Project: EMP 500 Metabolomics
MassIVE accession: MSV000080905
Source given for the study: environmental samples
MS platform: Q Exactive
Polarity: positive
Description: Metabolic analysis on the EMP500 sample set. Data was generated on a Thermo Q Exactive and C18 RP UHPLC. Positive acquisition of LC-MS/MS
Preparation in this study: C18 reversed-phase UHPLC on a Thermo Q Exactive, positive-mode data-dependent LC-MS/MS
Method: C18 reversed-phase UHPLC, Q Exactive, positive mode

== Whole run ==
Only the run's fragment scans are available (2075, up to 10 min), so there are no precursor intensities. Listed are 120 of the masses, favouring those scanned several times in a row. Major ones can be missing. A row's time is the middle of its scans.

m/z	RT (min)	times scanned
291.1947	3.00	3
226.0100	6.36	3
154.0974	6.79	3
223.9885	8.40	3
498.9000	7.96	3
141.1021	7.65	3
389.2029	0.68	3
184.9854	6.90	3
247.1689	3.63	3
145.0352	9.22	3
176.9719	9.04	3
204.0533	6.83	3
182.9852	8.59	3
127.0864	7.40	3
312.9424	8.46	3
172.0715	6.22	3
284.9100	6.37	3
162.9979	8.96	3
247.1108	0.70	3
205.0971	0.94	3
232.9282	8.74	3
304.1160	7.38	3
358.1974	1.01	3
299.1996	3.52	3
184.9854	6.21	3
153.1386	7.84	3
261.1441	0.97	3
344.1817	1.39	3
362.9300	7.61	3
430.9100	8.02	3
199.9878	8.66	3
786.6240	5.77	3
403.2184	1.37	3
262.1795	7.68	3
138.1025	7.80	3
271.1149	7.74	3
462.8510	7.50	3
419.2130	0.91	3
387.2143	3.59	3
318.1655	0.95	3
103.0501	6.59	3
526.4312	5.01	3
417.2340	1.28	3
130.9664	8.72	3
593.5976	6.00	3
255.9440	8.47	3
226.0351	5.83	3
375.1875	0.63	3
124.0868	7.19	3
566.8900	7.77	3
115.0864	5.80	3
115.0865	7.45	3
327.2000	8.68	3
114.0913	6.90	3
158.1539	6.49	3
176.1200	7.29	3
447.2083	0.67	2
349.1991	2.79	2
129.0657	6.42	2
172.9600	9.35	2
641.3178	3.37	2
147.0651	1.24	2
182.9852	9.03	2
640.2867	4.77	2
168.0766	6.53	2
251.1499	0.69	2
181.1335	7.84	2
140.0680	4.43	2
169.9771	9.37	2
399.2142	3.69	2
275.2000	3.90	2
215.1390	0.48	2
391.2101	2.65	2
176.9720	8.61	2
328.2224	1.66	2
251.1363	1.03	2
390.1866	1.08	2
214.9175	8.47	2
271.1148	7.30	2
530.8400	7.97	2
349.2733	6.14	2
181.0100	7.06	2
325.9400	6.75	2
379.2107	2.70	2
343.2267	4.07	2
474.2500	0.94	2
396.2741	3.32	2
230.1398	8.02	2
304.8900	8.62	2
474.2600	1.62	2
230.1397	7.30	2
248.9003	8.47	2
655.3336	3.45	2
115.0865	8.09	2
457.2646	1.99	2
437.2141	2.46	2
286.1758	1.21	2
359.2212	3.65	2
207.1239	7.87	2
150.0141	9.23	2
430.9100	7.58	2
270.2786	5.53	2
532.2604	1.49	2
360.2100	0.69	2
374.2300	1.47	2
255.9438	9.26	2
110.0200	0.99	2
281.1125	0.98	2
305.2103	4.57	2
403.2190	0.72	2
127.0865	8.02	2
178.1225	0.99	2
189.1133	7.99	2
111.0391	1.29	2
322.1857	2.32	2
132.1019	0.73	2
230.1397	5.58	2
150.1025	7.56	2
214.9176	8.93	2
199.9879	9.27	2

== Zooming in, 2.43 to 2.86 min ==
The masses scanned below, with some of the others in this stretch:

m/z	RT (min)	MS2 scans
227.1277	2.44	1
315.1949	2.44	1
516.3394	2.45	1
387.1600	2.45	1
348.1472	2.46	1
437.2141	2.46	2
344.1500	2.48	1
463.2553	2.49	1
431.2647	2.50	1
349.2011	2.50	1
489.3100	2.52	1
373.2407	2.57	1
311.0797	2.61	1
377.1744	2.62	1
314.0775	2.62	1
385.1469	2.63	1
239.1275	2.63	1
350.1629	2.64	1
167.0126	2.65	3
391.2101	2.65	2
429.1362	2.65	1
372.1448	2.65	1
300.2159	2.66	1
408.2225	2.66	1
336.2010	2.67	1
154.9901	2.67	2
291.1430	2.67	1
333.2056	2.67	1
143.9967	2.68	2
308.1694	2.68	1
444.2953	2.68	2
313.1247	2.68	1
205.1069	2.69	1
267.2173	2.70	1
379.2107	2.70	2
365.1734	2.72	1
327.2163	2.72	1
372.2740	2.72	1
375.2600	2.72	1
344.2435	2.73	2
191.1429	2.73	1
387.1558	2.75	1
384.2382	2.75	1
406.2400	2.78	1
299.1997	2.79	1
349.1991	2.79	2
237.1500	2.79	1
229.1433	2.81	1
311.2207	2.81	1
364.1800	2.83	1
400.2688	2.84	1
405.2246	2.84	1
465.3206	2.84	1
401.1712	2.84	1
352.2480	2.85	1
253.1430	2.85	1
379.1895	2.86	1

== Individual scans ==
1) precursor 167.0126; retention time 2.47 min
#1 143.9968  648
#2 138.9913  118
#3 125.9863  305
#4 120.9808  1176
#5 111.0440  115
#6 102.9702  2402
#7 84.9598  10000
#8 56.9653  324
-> Reads as inorganic or metal-containing ion. (p = 0.80)

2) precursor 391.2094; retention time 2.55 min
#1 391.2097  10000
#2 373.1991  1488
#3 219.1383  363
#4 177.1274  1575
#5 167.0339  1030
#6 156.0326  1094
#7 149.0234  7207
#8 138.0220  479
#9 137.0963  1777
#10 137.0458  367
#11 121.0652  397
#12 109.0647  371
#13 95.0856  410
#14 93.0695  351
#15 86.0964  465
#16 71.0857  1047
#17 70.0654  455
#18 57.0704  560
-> Tentative composition C20H32NaO6+. (p = 0.57).
Candidates for C20H32O6 [M+Na]+, with the chance of each: Rhomotoxin, CC1(O)CC23CC(O)C4(O)C(C5OC5C4(C)C)C(C)(O)C2CCC1C3O (19%) | not listed (81%)
Peak formulas, by exact mass: m/z 391.2097 C20H32NaO6+ (precursor) | m/z 373.1991 C20H30NaO5+ (loss of H2O) | m/z 219.1383 C14H19O2+ | m/z 177.1274 C12H17O+ | m/z 167.0339 C8H7O4+ | m/z 149.0234 C8H5O3+ | m/z 137.0963 C9H13O+ | m/z 121.0652 C8H9O+ | m/z 109.0647 C7H9O+ | m/z 95.0856 C7H11+ | m/z 93.0695 C7H9+ | m/z 71.0857 C5H11+ | m/z 57.0704 C4H9+

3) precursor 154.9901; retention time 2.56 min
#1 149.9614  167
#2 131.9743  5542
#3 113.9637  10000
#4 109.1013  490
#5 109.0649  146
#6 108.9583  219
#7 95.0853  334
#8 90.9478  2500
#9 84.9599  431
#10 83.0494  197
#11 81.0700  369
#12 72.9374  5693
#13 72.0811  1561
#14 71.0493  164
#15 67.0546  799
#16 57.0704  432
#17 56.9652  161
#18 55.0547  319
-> Reads as inorganic or metal-containing ion. (p = 0.80)

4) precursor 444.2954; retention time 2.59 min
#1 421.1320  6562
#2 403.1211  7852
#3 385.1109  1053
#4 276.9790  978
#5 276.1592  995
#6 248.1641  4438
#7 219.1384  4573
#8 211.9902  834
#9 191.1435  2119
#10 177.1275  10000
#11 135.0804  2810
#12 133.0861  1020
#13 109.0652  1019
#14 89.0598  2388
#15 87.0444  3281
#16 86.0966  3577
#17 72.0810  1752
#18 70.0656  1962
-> Tentative composition C23H42NO7+. This scan alone may not settle the call. (p = 0.77).
Peak formulas, by exact mass: m/z 219.1384 C14H19O2+ | m/z 191.1435 C13H19O+ | m/z 177.1275 C12H17O+ | m/z 135.0804 C9H11O+ | m/z 133.0861 C6H13O3+ | m/z 109.0652 C7H9O+ | m/z 89.0598 C4H9O2+ | m/z 87.0444 C4H7O2+ | m/z 86.0966 C5H12N+ | m/z 72.0810 C4H10N+ | m/z 70.0656 C4H8N+

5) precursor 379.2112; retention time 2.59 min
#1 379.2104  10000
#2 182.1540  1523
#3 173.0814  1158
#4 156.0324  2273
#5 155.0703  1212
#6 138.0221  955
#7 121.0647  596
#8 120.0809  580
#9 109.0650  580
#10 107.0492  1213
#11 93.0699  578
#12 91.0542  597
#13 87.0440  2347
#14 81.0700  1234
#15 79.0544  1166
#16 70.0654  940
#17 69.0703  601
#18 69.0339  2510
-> Low-mass fragments fit 120.0809 C8H10N+, 109.0650 C7H9O+, 107.0492 C7H7O+, 93.0699 C7H9+, 91.0542 C7H7+, 87.0440 C4H7O2+, 81.0700 C6H9+, 79.0544 C6H7+, 70.0654 C4H8N+, 69.0703 C5H9+, 69.0339 C4H5O+. Often a marker: 120.0809 (phenylalanine immonium), 91.0542 (benzyl or tropylium), 70.0654 (proline immonium); isomers are possible.

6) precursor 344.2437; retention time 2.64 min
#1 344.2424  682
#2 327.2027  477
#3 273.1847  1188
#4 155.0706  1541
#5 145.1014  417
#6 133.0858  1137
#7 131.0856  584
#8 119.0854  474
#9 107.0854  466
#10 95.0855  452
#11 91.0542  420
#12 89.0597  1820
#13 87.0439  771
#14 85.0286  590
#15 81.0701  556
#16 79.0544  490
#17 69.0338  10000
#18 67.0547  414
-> Tentative composition C18H34NO5+. This scan alone may not settle the call. (p = 0.72).
Peak formulas, by exact mass: m/z 344.2424 C18H34NO5+ (precursor) | m/z 273.1847 C18H25O2+ | m/z 155.0706 C8H11O3+ | m/z 145.1014 C11H13+ | m/z 131.0856 C10H11+ | m/z 119.0854 C9H11+ | m/z 107.0854 C8H11+ | m/z 95.0855 C7H11+ | m/z 91.0542 C7H7+ | m/z 87.0439 C4H7O2+ | m/z 85.0286 C4H5O2+ | m/z 81.0701 C6H9+ | m/z 79.0544 C6H7+ | m/z 69.0338 C4H5O+ | m/z 67.0547 C5H7+

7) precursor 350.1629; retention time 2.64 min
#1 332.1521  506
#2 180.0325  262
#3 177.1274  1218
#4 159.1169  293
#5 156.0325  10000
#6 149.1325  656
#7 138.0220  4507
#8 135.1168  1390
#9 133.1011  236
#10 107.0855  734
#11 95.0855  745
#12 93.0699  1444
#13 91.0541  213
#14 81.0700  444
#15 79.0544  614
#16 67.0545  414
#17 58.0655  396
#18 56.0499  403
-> Ranked ion formulas (unconfirmed): C15H28NO6S+ 0.87; C17H25N3O3P+ 0.11. The first would be C15H27NO6S as [M+H]+. If C15H28NO6S+: fragments: 332.1521 C15H26NO5S+, 177.1274 C12H17O+, 156.0325 C3H10NO4S+, 149.1325 C11H17+, 138.0220 C3H8NO3S+, 135.1168 C10H15+, 107.0855 C8H11+, 95.0855 C7H11+, 93.0699 C7H9+, 81.0700 C6H9+, 79.0544 C6H7+, 67.0545 C5H7+, 56.0499 C3H6N+.

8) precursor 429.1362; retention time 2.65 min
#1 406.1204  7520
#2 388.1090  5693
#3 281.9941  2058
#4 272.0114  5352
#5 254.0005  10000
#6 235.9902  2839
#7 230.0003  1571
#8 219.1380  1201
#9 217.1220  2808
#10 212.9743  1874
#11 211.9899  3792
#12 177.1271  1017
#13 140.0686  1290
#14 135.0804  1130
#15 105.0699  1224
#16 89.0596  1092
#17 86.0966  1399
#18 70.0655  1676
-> Low-mass fragments fit 105.0699 C8H9+, 89.0596 C4H9O2+, 86.0966 C5H12N+, 70.0655 C4H8N+. Often a marker: 70.0655 (proline immonium); isomers are possible.

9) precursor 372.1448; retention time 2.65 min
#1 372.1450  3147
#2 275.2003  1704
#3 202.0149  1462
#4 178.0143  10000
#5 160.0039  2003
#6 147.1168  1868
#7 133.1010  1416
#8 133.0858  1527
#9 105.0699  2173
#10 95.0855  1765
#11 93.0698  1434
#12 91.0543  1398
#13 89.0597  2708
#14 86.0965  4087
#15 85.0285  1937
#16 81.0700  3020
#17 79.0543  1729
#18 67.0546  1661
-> Low-mass fragments fit 147.1168 C11H15+, 133.1010 C10H13+, 105.0699 C8H9+, 95.0855 C7H11+, 93.0698 C7H9+, 91.0543 C7H7+, 89.0597 C4H9O2+, 86.0965 C5H12N+, 85.0285 C4H5O2+, 81.0700 C6H9+, 79.0543 C6H7+, 67.0546 C5H7+. Often a marker: 89.0597 (polyethylene glycol unit), 86.0965 (leucine or isoleucine immonium); isomers are possible. Ranked ion formulas (unconfirmed): C15H27NNaO6S+ 0.12.

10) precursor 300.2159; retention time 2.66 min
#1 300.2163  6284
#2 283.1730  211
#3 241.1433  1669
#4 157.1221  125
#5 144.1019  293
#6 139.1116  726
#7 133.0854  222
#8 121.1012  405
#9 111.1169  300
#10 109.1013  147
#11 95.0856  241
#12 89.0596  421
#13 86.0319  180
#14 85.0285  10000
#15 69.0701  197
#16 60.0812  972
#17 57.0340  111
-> Fragments are those of a acylcarnitine. Mass fits CAR 9:1, C16H29NO4, as [M+H]+.
Peak formulas, by exact mass: m/z 300.2163 C16H30NO4+ (precursor) | m/z 241.1433 C13H21O4+ (loss of C3H9N) | m/z 139.1116 C9H15O+ | m/z 121.1012 C9H13+ | m/z 85.0285 C4H5O2+ | m/z 60.0812 C3H10N+

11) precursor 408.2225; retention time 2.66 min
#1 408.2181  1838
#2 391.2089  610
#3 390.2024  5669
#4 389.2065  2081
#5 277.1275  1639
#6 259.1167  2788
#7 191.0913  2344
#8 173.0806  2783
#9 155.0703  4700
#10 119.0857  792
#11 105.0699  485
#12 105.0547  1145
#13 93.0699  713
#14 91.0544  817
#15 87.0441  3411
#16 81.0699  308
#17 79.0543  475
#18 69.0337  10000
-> Composition C18H34NO9+; not identified further. (p = 0.97). Class: Carboxylic acids and derivatives.
Peak formulas, by exact mass: m/z 408.2181 C18H34NO9+ (precursor) | m/z 389.2065 C18H31NO8+• | m/z 277.1275 C12H21O7+ | m/z 259.1167 C12H19O6+ | m/z 191.0913 C8H15O5+ | m/z 173.0806 C8H13O4+ | m/z 155.0703 C8H11O3+ | m/z 119.0857 C9H11+ | m/z 105.0699 C8H9+ | m/z 105.0547 C4H9O3+ | m/z 93.0699 C7H9+ | m/z 91.0544 C7H7+ | m/z 87.0441 C4H7O2+ | m/z 79.0543 C6H7+ | m/z 69.0337 C4H5O+

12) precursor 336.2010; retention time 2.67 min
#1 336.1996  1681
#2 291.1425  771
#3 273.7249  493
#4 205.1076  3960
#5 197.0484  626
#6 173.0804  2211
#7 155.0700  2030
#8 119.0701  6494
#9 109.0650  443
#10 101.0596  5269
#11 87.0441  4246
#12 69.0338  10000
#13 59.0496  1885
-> Composition C15H30NO7+; not identified further. (p = 0.92).
Peak formulas, by exact mass: m/z 336.1996 C15H30NO7+ (precursor) | m/z 291.1425 C13H23O7+ (loss of C2H7N) | m/z 205.1076 C9H17O5+ | m/z 173.0804 C8H13O4+ | m/z 155.0700 C8H11O3+ | m/z 119.0701 C5H11O3+ | m/z 109.0650 C7H9O+ | m/z 101.0596 C5H9O2+ | m/z 87.0441 C4H7O2+ | m/z 69.0338 C4H5O+ | m/z 59.0496 C3H7O+

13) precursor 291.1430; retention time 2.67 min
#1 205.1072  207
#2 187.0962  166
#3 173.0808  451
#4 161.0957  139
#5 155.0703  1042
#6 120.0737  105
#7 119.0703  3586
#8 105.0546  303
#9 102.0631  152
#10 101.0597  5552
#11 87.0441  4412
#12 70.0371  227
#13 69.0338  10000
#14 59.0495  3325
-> [M+H]+ of C13H22O7; best candidate, uncertain: COC(=O)CC(C)OC(=O)CC(C)OC(=O)CC(C)O. (p = 0.54). Class: Carboxylic acids and derivatives.
Candidates for C13H22O7 [M+H]+, with the chance of each: COC(=O)CC(C)OC(=O)CC(C)OC(=O)CC(C)O (54%) | 3-[3-(4-hydroxybutanoyloxy)pentanoyloxy]butanoic acid, CCC(CC(=O)OC(C)CC(=O)O)OC(=O)CCCO (4%) | not listed (42%)
Peak formulas, by exact mass: m/z 173.0808 C8H13O4+ | m/z 155.0703 C8H11O3+ | m/z 119.0703 C5H11O3+ | m/z 101.0597 C5H9O2+ | m/z 87.0441 C4H7O2+ | m/z 69.0338 C4H5O+ | m/z 59.0495 C3H7O+

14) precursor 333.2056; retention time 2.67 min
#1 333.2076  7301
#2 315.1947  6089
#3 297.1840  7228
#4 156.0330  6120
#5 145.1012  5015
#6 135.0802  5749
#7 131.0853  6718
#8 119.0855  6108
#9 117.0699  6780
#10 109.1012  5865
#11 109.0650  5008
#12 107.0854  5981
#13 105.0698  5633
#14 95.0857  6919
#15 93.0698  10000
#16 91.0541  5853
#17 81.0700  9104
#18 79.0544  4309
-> Neutral losses: H2O to 315.1947, 2 H2O to 297.1840. Low-mass fragments fit 145.1012 C11H13+, 131.0853 C10H11+, 119.0855 C9H11+, 117.0699 C9H9+, 109.1012 C8H13+, 109.0650 C7H9O+, 107.0854 C8H11+, 105.0698 C8H9+, 95.0857 C7H11+, 93.0698 C7H9+, 91.0541 C7H7+, 81.0700 C6H9+, 79.0544 C6H7+. Often a marker: 91.0541 (benzyl or tropylium); isomers are possible.

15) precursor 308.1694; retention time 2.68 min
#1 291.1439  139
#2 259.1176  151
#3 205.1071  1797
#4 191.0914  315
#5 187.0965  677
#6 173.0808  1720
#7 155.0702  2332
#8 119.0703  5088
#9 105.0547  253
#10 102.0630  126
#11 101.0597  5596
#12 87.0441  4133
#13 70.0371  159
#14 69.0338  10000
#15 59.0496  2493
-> Comes out with scan 13, and together they fit one molecule, C13H22O7, as [M+H]+ there and [M+NH4]+ here. So this ion is probably C13H26NO7+.
Candidates for C13H22O7 [M+NH4]+, with the chance of each: COC(=O)CC(C)OC(=O)CC(C)OC(=O)CC(C)O (46%) | not listed (54%)
Peak formulas, by exact mass: m/z 205.1071 C9H17O5+ | m/z 187.0965 C9H15O4+ | m/z 173.0808 C8H13O4+ | m/z 155.0702 C8H11O3+ | m/z 119.0703 C5H11O3+ | m/z 101.0597 C5H9O2+ | m/z 87.0441 C4H7O2+ | m/z 69.0338 C4H5O+ | m/z 59.0496 C3H7O+

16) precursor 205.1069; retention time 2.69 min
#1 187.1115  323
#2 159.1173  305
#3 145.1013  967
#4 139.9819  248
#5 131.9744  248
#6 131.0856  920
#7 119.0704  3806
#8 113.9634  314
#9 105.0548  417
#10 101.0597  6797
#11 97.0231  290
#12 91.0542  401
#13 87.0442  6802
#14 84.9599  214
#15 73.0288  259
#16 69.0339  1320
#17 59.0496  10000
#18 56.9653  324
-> Likely formula C9H16O5 ([M+H]+, ion C9H17O5+). (p = 0.97).
Candidates for C9H16O5 [M+H]+, with the chance of each: [(2R)-4-methoxy-4-oxobutan-2-yl] (3R)-3-hydroxybutanoate, COC(=O)CC(C)OC(=O)CC(C)O (in silico) (11%) | not listed (89%)
Peak formulas, by exact mass: m/z 119.0704 C5H11O3+ (loss of C4H6O2) | m/z 105.0548 C4H9O3+ | m/z 101.0597 C5H9O2+ | m/z 91.0542 C7H7+ | m/z 87.0442 C4H7O2+ | m/z 69.0339 C4H5O+ | m/z 59.0496 C3H7O+

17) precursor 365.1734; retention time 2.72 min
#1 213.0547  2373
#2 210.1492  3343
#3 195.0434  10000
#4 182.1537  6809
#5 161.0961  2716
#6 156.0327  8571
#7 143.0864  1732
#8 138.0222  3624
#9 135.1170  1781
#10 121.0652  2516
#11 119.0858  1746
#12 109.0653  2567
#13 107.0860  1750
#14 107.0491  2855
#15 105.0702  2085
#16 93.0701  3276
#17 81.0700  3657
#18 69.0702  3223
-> Ranked ion formulas (unconfirmed): C15H29N2O6S+ 0.60. The first would be C15H28N2O6S as [M+H]+. If C15H29N2O6S+: assigned product ions: 213.0547 C5H13N2O5S+, 210.1492 C12H20NO2+, 182.1537 C11H20NO+, 161.0961 C11H13O+, 156.0327 C3H10NO4S+, 143.0864 C11H11+, 138.0222 C3H8NO3S+, 135.1170 C10H15+, 121.0652 C8H9O+, 119.0858 C9H11+, 109.0653 C7H9O+, 107.0860 C8H11+, 107.0491 C7H7O+, 105.0702 C8H9+, 93.0701 C7H9+, 81.0700 C6H9+, 69.0702 C5H9+.

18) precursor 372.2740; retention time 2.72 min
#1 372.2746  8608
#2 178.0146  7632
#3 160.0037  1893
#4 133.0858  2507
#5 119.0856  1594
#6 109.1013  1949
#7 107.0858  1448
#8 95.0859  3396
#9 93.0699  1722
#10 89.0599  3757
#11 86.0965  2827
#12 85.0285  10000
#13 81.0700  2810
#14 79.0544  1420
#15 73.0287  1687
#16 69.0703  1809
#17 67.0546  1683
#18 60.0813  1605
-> acylcarnitine; CAR 13:1;O; C20H37NO5; [M+H]+.
Peak formulas, by exact mass: m/z 372.2746 C20H38NO5+ (precursor) | m/z 119.0856 C9H11+ | m/z 109.1013 C8H13+ | m/z 107.0858 C8H11+ | m/z 95.0859 C7H11+ | m/z 93.0699 C7H9+ | m/z 86.0965 C5H12N+ | m/z 85.0285 C4H5O2+ | m/z 81.0700 C6H9+ | m/z 79.0544 C6H7+ | m/z 73.0287 C3H5O2+ | m/z 69.0703 C5H9+ | m/z 67.0546 C5H7+ | m/z 60.0813 C3H10N+

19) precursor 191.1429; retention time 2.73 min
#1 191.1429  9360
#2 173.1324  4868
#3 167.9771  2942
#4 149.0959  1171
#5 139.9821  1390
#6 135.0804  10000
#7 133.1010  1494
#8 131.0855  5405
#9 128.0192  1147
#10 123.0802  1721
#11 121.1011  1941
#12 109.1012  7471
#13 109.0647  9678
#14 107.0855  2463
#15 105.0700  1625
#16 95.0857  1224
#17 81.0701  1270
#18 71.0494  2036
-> Composition C13H19O+; not identified further. (p = 1.00).
Peak formulas, by exact mass: m/z 191.1429 C13H19O+ (precursor) | m/z 173.1324 C13H17+ (loss of H2O) | m/z 149.0959 C10H13O+ (loss of C3H6) | m/z 135.0804 C9H11O+ (loss of C4H8) | m/z 133.1010 C10H13+ (loss of C3H6O) | m/z 131.0855 C10H11+ (loss of C3H8O) | m/z 123.0802 C8H11O+ (loss of C5H8) | m/z 121.1011 C9H13+ (loss of C4H6O) | m/z 109.1012 C8H13+ (loss of C5H6O) | m/z 109.0647 C7H9O+ (loss of C6H10) | m/z 107.0855 C8H11+ (loss of C5H8O) | m/z 105.0700 C8H9+ (loss of C5H10O) | m/z 95.0857 C7H11+ (loss of C6H8O) | m/z 81.0701 C6H9+ | m/z 71.0494 C4H7O+

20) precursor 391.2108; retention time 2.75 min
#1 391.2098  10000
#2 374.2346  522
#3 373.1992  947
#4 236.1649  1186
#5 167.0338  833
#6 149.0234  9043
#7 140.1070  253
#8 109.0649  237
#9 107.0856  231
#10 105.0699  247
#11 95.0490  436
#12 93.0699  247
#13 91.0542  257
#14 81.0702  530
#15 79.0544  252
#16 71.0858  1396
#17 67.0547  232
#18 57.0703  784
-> Likely formula C20H32O6 ([M+Na]+, ion C20H32NaO6+). (p = 0.92).
Peak formulas, by exact mass: m/z 391.2098 C20H32NaO6+ (precursor) | m/z 373.1992 C20H30NaO5+ (loss of H2O) | m/z 167.0338 C8H7O4+ | m/z 149.0234 C8H5O3+ | m/z 95.0490 C6H7O+ | m/z 81.0702 C6H9+ | m/z 71.0858 C5H11+ | m/z 57.0703 C4H9+

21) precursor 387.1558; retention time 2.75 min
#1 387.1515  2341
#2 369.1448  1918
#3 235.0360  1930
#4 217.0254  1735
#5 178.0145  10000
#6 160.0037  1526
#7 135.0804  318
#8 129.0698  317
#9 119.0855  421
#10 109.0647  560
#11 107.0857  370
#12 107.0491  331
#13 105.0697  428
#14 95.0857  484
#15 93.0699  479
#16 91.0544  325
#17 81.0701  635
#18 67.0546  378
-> Neutral losses: H2O to 369.1448. Low-mass fragments fit 81.0701 C6H9+.

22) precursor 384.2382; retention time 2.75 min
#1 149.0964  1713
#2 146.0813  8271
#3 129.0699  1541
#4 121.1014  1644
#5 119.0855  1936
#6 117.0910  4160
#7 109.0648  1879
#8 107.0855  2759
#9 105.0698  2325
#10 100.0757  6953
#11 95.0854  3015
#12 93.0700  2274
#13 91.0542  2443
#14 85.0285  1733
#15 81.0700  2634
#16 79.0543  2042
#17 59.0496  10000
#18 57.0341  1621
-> Composition C20H34NO6+; not identified further. (p = 0.93).
Peak formulas, by exact mass: m/z 149.0964 C10H13O+ | m/z 129.0699 C10H9+ | m/z 121.1014 C9H13+ | m/z 119.0855 C9H11+ | m/z 117.0910 C6H13O2+ | m/z 109.0648 C7H9O+ | m/z 107.0855 C8H11+ | m/z 105.0698 C8H9+ | m/z 95.0854 C7H11+ | m/z 93.0700 C7H9+ | m/z 91.0542 C7H7+ | m/z 85.0285 C4H5O2+ | m/z 81.0700 C6H9+ | m/z 79.0543 C6H7+ | m/z 59.0496 C3H7O+ | m/z 57.0341 C3H5O+

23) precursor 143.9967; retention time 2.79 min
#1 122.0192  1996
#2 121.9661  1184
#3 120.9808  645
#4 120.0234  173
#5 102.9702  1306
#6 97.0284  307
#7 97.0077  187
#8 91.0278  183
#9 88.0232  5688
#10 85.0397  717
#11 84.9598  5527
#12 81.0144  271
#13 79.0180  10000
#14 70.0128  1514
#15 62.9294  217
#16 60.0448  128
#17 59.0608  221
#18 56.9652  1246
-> Low-mass fragments fit 79.0180 C5H3O+.

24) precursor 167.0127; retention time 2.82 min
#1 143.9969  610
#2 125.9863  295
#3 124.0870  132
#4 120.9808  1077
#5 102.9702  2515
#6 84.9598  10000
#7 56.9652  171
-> Reads as inorganic or metal-containing ion. (p = 0.80)

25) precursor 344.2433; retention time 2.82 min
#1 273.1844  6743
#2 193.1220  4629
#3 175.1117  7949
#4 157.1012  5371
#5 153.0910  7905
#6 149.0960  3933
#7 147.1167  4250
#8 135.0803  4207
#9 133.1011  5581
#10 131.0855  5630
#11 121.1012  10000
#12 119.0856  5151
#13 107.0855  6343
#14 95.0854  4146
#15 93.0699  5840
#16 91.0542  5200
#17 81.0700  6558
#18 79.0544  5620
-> Likely formula C18H30O5 ([M+NH4]+, ion C18H34NO5+). (p = 0.92).
Peak formulas, by exact mass: m/z 273.1844 C18H25O2+ | m/z 175.1117 C12H15O+ | m/z 157.1012 C12H13+ | m/z 153.0910 C9H13O2+ | m/z 149.0960 C10H13O+ | m/z 147.1167 C11H15+ | m/z 135.0803 C9H11O+ | m/z 133.1011 C10H13+ | m/z 131.0855 C10H11+ | m/z 121.1012 C9H13+ | m/z 119.0856 C9H11+ | m/z 107.0855 C8H11+ | m/z 95.0854 C7H11+ | m/z 93.0699 C7H9+ | m/z 91.0542 C7H7+ | m/z 81.0700 C6H9+ | m/z 79.0544 C6H7+

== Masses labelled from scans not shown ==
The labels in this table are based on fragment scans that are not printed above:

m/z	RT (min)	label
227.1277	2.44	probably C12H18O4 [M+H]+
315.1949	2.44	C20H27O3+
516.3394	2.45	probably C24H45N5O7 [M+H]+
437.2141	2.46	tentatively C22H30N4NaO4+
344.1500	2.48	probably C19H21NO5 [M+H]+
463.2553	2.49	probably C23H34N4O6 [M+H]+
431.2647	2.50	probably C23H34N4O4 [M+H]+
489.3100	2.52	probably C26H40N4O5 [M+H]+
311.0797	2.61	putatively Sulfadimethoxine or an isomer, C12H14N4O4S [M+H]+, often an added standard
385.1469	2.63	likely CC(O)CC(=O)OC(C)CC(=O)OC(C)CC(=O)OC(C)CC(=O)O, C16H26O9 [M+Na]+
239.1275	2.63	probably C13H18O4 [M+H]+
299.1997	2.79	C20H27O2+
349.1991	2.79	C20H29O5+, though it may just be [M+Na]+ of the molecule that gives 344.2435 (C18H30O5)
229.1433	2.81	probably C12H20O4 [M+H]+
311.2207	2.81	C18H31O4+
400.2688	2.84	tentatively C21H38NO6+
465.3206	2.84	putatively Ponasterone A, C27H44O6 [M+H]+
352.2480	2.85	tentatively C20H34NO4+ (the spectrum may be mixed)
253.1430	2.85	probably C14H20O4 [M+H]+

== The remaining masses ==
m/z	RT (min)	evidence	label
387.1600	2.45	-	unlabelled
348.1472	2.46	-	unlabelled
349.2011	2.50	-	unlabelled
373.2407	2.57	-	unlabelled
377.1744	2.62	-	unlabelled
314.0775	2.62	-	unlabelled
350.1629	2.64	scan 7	unlabelled
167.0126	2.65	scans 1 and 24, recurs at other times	probably an inorganic or metal-containing ion (perhaps background, or a peak's tail)
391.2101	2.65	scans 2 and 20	probably C20H32O6 [M+Na]+
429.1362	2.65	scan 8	unlabelled
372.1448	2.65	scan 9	unlabelled
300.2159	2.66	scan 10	CAR 9:1, C16H29NO4 [M+H]+
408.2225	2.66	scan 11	C18H34NO9+
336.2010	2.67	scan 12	C15H30NO7+
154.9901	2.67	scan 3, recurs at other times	probably an inorganic or metal-containing ion (perhaps background, or a peak's tail)
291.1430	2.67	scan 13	tentatively COC(=O)CC(C)OC(=O)CC(C)OC(=O)CC(C)O, C13H22O7 [M+H]+
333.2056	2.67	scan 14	unlabelled
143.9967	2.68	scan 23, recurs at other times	unlabelled (perhaps background, or a peak's tail)
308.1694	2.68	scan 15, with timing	probably [M+NH4]+ of the molecule that gives 291.1430 (tentatively COC(=O)CC(C)OC(=O)CC(C)OC(=O)CC(C)O)
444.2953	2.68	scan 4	tentatively C23H42NO7+
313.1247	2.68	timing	probably [M+Na]+ of the molecule that gives 291.1430 (tentatively COC(=O)CC(C)OC(=O)CC(C)OC(=O)CC(C)O)
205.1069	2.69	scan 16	probably C9H16O5 [M+H]+
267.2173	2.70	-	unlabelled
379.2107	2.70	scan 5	unlabelled
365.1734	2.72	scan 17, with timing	probably [M+K]+ of the molecule that gives 344.2435 (C18H30O5)
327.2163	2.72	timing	probably [M+H]+ of the molecule that gives 344.2435 (C18H30O5)
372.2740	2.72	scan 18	CAR 13:1;O, C20H37NO5 [M+H]+
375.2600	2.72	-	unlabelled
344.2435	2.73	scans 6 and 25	probably C18H30O5 [M+NH4]+
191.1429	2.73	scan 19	C13H19O+
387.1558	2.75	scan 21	unlabelled
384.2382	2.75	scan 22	C20H34NO6+
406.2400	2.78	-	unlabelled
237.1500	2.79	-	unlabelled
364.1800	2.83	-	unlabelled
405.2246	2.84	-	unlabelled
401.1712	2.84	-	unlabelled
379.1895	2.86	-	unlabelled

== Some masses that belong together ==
- At 2.67 min, 3 masses probably come from one molecule, tentatively COC(=O)CC(C)OC(=O)CC(C)OC(=O)CC(C)O (C13H22O7): 291.1430 [M+H]+, 313.1247 [M+Na]+ and 308.1694 [M+NH4]+.
- At 2.73 min, 3 masses probably come from one molecule, C18H30O5: 344.2435 [M+NH4]+, 327.2163 [M+H]+ and 365.1734 [M+K]+.